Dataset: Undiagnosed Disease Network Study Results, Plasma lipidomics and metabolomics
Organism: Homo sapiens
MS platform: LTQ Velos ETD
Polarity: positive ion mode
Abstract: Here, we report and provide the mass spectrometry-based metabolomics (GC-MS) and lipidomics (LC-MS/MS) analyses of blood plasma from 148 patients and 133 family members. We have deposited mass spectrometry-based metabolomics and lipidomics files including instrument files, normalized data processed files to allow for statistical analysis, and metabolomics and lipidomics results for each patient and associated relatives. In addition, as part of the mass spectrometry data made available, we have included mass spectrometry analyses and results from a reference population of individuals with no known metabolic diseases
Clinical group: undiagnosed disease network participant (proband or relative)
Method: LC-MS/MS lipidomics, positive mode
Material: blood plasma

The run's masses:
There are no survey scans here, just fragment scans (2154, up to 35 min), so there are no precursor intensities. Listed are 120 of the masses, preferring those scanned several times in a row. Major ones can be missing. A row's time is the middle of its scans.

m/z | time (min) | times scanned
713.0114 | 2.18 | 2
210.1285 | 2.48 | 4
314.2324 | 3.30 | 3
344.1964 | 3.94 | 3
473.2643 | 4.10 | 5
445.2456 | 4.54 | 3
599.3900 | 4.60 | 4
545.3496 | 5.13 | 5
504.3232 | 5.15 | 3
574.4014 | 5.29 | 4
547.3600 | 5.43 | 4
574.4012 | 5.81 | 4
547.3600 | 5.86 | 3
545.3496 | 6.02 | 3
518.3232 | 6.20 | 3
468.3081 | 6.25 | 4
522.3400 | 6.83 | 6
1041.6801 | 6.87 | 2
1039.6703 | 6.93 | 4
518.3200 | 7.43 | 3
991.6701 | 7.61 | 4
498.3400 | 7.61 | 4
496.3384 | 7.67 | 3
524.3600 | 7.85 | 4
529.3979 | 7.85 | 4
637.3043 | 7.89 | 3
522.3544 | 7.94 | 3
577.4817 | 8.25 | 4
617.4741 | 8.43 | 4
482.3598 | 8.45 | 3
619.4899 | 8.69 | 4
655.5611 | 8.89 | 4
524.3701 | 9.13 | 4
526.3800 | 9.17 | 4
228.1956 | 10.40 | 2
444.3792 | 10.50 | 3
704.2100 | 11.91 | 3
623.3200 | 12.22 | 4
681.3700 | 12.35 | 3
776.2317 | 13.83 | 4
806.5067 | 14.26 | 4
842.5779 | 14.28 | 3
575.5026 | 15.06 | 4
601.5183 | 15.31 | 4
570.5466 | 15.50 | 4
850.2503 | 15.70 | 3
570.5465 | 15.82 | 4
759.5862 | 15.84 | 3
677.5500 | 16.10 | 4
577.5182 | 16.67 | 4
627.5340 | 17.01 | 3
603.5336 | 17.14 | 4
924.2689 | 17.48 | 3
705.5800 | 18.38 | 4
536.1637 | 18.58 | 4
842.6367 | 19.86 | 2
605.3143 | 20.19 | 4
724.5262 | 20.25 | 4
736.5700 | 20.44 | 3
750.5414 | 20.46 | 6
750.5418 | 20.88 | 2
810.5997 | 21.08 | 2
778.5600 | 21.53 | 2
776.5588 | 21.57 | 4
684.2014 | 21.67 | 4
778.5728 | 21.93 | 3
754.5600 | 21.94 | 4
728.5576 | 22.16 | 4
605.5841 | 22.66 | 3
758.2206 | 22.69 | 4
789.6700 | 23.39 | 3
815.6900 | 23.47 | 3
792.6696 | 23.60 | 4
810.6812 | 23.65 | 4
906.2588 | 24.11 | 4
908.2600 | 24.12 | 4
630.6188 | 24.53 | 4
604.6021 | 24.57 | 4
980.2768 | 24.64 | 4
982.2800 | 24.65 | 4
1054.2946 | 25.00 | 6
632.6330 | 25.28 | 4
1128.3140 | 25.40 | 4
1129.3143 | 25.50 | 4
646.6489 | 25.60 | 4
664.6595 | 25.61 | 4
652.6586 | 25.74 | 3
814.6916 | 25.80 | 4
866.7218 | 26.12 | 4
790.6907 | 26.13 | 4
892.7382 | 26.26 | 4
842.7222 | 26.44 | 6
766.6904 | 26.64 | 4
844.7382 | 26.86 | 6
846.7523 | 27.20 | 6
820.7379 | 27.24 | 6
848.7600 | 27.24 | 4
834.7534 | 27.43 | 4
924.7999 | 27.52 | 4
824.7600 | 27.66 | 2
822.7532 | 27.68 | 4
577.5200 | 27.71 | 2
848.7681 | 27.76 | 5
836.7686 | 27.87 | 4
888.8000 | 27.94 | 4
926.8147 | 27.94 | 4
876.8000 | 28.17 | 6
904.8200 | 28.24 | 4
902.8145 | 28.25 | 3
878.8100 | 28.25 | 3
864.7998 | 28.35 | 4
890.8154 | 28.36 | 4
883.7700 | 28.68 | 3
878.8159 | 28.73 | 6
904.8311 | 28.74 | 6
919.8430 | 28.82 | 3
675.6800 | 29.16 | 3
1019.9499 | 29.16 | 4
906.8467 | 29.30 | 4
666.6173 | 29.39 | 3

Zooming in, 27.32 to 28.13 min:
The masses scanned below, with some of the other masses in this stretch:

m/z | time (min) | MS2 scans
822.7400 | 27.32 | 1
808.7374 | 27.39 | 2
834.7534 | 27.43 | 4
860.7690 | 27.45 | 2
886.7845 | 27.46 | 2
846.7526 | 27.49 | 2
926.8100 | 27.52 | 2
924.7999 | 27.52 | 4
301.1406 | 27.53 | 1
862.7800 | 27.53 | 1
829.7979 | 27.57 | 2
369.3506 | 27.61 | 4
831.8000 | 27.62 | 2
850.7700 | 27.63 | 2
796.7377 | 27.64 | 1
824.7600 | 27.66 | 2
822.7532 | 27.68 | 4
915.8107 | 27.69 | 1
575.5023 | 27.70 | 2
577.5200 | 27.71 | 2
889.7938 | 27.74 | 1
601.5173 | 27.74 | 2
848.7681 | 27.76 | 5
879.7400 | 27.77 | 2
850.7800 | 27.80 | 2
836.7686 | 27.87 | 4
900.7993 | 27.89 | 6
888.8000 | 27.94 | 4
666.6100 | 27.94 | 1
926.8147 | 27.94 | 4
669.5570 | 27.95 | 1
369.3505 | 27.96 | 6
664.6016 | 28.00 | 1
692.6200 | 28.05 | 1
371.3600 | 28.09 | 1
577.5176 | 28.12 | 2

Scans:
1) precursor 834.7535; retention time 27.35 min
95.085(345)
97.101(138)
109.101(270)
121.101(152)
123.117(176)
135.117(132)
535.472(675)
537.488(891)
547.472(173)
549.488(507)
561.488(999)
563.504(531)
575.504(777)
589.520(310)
[M+NH4]+ of TG 49:2, C52H96O6 (rule-based lipid annotation).

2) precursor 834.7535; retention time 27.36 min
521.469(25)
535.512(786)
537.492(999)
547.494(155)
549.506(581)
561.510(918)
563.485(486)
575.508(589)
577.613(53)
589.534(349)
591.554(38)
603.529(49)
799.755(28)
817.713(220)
Composition C52H100NO6+; not identified further. This scan alone may not settle the call.

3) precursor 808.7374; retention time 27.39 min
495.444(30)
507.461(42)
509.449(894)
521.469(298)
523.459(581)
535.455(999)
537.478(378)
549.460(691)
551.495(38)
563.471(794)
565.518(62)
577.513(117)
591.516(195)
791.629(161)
Tentative composition C50H98NO6+. This scan alone may not settle the call.

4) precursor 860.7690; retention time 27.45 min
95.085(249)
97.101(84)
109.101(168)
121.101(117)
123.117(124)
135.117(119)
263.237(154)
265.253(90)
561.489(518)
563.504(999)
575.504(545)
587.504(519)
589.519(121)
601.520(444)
triacylglycerol; TG 51:3; C54H98O6; [M+NH4]+.

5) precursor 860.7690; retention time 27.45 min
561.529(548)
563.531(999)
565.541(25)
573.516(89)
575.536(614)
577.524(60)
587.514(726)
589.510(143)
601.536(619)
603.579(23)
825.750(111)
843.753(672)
Composition C54H102NO6+; not identified further. This scan alone may not settle the call.

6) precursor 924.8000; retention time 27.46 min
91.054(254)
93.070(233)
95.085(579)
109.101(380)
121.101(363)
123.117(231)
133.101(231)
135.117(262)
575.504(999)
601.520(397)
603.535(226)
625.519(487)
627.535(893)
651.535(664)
Assigned ions: 627.535 C41H71O4+, 575.504 C37H67O4+. Lipid: TG 56:6 (C59H102O6, [M+NH4]+).

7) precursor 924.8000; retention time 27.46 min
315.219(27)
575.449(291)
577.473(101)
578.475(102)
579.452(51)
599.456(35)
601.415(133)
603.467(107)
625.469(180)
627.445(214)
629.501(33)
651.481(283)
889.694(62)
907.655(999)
Composition C59H106NO6+; not identified further. This scan alone may not settle the call. Much of the strong signal is not assigned to this ion.

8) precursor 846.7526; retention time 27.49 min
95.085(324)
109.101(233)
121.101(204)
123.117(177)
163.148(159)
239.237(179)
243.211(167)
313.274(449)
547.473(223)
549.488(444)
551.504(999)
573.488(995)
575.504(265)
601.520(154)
[M+NH4]+ of TG 50:3, C53H96O6 (rule-based lipid annotation). Only the total of carbons and double bonds is known.

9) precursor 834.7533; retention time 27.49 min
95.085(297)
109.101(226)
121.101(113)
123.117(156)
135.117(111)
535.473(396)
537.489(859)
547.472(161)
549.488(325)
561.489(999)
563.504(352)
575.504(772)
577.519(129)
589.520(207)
[M+NH4]+ of TG 49:2, C52H96O6 (rule-based lipid annotation). Sum composition; the individual chains are not resolved.

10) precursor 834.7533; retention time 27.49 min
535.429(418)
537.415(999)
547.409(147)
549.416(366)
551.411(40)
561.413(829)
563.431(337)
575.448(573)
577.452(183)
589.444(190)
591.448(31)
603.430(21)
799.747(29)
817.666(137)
Tentative composition C52H100NO6+.

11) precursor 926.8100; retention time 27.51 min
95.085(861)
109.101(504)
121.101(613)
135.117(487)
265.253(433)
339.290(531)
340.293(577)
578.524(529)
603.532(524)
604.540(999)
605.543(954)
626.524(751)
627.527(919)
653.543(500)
Composition C59H106NO6+; not identified further. The selected precursor is its M+2 isotope peak.

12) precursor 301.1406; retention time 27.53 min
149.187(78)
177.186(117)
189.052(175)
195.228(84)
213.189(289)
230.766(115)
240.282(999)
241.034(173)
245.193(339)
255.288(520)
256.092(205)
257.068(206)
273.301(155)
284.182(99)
Composition C16H22NaO4+; not identified further. Another ion of the same compound would help confirm this. Much of the strong signal is not assigned to this ion.

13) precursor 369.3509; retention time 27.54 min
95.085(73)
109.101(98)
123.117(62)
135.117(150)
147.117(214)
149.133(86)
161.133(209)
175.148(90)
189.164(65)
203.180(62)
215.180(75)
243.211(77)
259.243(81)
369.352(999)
Composition C27H45+; not identified further.

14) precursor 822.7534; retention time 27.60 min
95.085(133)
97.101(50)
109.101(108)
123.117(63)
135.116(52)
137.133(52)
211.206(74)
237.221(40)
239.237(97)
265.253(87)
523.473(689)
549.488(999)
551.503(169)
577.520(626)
triacylglycerol; TG 48:1; C51H96O6; [M+NH4]+. Only the total of carbons and double bonds is known.

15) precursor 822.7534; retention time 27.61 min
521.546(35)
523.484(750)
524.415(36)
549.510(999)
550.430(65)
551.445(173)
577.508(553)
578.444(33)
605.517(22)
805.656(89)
Tentative composition C51H100NO6+. This scan alone may not settle the call.

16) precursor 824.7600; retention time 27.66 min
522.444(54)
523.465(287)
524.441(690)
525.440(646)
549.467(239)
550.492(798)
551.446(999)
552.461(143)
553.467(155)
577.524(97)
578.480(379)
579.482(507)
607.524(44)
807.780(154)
Tentative composition C51H100NO6+. The selected precursor is its M+2 isotope peak.

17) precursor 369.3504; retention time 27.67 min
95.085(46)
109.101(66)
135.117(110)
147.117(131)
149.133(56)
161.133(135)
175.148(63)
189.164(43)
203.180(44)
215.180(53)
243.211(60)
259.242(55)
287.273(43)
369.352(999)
Assigned ions: 161.133 C12H17+, 147.117 C11H15+, 135.117 C10H15+, 109.101 C8H13+. Composition C27H45+; not identified further. Likely class: Steroids and steroid derivatives.

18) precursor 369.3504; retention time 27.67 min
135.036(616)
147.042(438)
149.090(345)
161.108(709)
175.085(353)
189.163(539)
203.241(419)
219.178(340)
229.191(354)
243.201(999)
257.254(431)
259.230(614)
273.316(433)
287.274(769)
Composition C27H45+; not identified further. This scan alone may not settle the call. Much of the strong signal is not assigned to this ion.

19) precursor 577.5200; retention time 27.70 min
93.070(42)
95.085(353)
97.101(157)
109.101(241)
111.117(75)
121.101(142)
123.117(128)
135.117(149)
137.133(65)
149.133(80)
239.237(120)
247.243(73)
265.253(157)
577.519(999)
Peaks explained: 265.253 C18H33O+, 109.101 C8H13+, 97.101 C7H13+, 95.085 C7H11+. Composition C37H69O4+; not identified further.

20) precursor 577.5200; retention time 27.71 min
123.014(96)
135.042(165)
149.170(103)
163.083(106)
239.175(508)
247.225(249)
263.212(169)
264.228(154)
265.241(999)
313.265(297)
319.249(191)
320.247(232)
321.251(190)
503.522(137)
Composition C37H69O4+; not identified further. This scan alone may not settle the call. Much of the strong signal is not assigned to this ion.

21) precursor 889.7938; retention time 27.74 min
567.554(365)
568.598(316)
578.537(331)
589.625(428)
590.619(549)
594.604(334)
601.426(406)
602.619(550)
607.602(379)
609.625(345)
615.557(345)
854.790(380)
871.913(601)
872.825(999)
Composition C55H105N2O6+; not identified further. Another ion of the same compound would help confirm this.

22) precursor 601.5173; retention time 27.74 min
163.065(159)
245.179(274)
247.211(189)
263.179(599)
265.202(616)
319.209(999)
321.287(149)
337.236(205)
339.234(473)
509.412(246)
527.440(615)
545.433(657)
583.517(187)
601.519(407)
Tentative composition C39H69O4+. This scan alone may not settle the call. Much of the strong signal is not assigned to this ion.

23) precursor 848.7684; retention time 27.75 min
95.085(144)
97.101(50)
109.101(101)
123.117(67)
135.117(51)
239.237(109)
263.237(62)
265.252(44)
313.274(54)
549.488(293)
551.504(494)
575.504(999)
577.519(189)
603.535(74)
Fragment formulas: 575.504 C37H67O4+, 551.504 C35H67O4+. triacylglycerol; TG 50:2; C53H98O6; [M+NH4]+.

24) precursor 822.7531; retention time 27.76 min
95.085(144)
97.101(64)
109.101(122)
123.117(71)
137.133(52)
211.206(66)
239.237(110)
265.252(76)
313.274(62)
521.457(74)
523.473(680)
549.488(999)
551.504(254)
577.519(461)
triacylglycerol; TG 48:1; C51H96O6; [M+NH4]+.

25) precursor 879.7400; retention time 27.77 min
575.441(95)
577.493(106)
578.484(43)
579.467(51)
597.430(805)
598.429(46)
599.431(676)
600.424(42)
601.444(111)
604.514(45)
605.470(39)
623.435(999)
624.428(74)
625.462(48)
Composition C55H100NaO6+; not identified further. This scan alone may not settle the call.

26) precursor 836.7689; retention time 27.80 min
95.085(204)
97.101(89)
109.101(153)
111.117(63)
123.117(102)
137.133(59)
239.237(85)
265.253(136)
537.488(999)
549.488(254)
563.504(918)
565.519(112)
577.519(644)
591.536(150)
Level 3: TG 49:1 | C52H98O6 | [M+NH4]+.

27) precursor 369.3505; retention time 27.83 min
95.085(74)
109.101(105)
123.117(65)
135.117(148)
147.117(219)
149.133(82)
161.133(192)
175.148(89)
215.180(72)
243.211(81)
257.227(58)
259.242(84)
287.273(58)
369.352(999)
Composition C27H45+; not identified further. Likely class: Steroids and steroid derivatives.

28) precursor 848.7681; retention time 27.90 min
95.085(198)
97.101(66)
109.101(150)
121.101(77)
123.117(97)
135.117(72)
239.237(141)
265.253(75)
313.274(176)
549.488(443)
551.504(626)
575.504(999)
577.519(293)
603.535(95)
Lipid: TG 50:2 (C53H98O6, [M+NH4]+).

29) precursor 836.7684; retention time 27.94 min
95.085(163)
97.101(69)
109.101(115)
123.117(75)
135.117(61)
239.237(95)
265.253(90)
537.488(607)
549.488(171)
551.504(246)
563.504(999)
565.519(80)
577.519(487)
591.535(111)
[M+NH4]+ of TG 49:1, C52H98O6 (rule-based lipid annotation). Sum composition; the individual chains are not resolved.

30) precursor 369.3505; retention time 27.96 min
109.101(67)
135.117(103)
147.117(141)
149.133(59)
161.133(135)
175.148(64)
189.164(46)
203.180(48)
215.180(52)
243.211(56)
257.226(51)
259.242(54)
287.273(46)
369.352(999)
Composition C27H45+; not identified further.

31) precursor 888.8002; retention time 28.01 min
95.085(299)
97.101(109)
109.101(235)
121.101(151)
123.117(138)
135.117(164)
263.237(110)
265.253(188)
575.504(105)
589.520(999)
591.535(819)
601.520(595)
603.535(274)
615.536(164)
Peaks explained: 603.535 C39H71O4+, 601.520 C39H69O4+, 591.535 C38H71O4+, 589.520 C38H69O4+, 109.101 C8H13+, 95.085 C7H11+. [M+NH4]+ of TG 53:3, C56H102O6 (rule-based lipid annotation).

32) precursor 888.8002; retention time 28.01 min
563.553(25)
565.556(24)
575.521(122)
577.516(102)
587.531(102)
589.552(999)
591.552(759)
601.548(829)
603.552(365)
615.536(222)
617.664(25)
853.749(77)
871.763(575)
Tentative composition C56H106NO6+.

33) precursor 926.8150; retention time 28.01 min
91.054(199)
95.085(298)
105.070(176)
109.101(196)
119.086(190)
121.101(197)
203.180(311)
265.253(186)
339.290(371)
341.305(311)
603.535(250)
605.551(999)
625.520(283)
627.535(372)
Assigned ions: 627.535 C41H71O4+, 605.551 C39H73O4+. triacylglycerol; TG 56:5; C59H104O6; [M+NH4]+.

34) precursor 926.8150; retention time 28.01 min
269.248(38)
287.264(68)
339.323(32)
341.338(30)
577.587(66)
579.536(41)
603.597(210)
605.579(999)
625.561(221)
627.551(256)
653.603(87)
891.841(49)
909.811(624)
Tentative composition C59H108NO6+. This scan alone may not settle the call.

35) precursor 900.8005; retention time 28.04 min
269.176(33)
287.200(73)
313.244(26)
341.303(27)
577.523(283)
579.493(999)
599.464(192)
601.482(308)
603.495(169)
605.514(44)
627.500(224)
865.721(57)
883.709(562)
Tentative composition C57H106NO6+.

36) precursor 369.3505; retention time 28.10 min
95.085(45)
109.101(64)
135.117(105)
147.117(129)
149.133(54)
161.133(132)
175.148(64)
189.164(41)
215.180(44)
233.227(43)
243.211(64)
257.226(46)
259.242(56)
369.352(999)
Composition C27H45+; not identified further.

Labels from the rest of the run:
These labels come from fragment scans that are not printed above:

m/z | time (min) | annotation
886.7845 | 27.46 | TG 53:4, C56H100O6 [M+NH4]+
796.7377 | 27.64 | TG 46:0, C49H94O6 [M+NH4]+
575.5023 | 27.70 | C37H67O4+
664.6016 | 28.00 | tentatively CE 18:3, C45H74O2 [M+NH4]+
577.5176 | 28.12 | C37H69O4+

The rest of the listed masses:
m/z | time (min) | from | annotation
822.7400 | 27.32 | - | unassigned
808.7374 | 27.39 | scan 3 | tentatively C50H98NO6+
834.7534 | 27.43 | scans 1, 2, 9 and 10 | TG 49:2, C52H96O6 [M+NH4]+
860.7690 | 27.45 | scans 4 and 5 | TG 51:3, C54H98O6 [M+NH4]+
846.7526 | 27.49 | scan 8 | TG 50:3, C53H96O6 [M+NH4]+
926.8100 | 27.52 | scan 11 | perhaps an isotope peak of C59H106NO6+
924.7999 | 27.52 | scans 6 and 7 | TG 56:6, C59H102O6 [M+NH4]+
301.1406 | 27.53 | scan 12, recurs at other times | probably C16H22NaO4+ (the spectrum may be mixed) (perhaps background, or a peak's tail)
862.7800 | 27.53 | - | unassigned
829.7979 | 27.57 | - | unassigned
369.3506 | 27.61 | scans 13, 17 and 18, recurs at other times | C27H45+ (perhaps background, or a peak's tail)
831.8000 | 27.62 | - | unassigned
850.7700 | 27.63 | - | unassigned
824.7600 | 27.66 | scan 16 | perhaps an isotope peak of C51H100NO6+
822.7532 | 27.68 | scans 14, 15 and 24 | TG 48:1, C51H96O6 [M+NH4]+
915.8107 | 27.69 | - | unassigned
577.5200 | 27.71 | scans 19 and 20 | C37H69O4+
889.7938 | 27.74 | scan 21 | probably C55H105N2O6+
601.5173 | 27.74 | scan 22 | tentatively C39H69O4+ (the spectrum may be mixed)
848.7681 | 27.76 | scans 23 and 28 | TG 50:2, C53H98O6 [M+NH4]+
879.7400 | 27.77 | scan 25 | probably C55H100NaO6+
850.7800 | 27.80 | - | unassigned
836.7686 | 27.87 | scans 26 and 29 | TG 49:1, C52H98O6 [M+NH4]+
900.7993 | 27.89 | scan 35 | tentatively C57H106NO6+
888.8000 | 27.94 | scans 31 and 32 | TG 53:3, C56H102O6 [M+NH4]+
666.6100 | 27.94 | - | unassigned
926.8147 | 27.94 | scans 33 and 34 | TG 56:5, C59H104O6 [M+NH4]+
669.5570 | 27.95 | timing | probably [M+Na]+ of the molecule that gives 664.6016 (tentatively CE 18:3)
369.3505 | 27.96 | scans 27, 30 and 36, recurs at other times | C27H45+ (perhaps background, or a peak's tail)
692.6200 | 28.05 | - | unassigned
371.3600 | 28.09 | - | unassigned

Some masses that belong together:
- At 28.00 min, 2 masses probably come from one molecule, tentatively CE 18:3 (C45H74O2): 664.6016 [M+NH4]+ and 669.5570 [M+Na]+.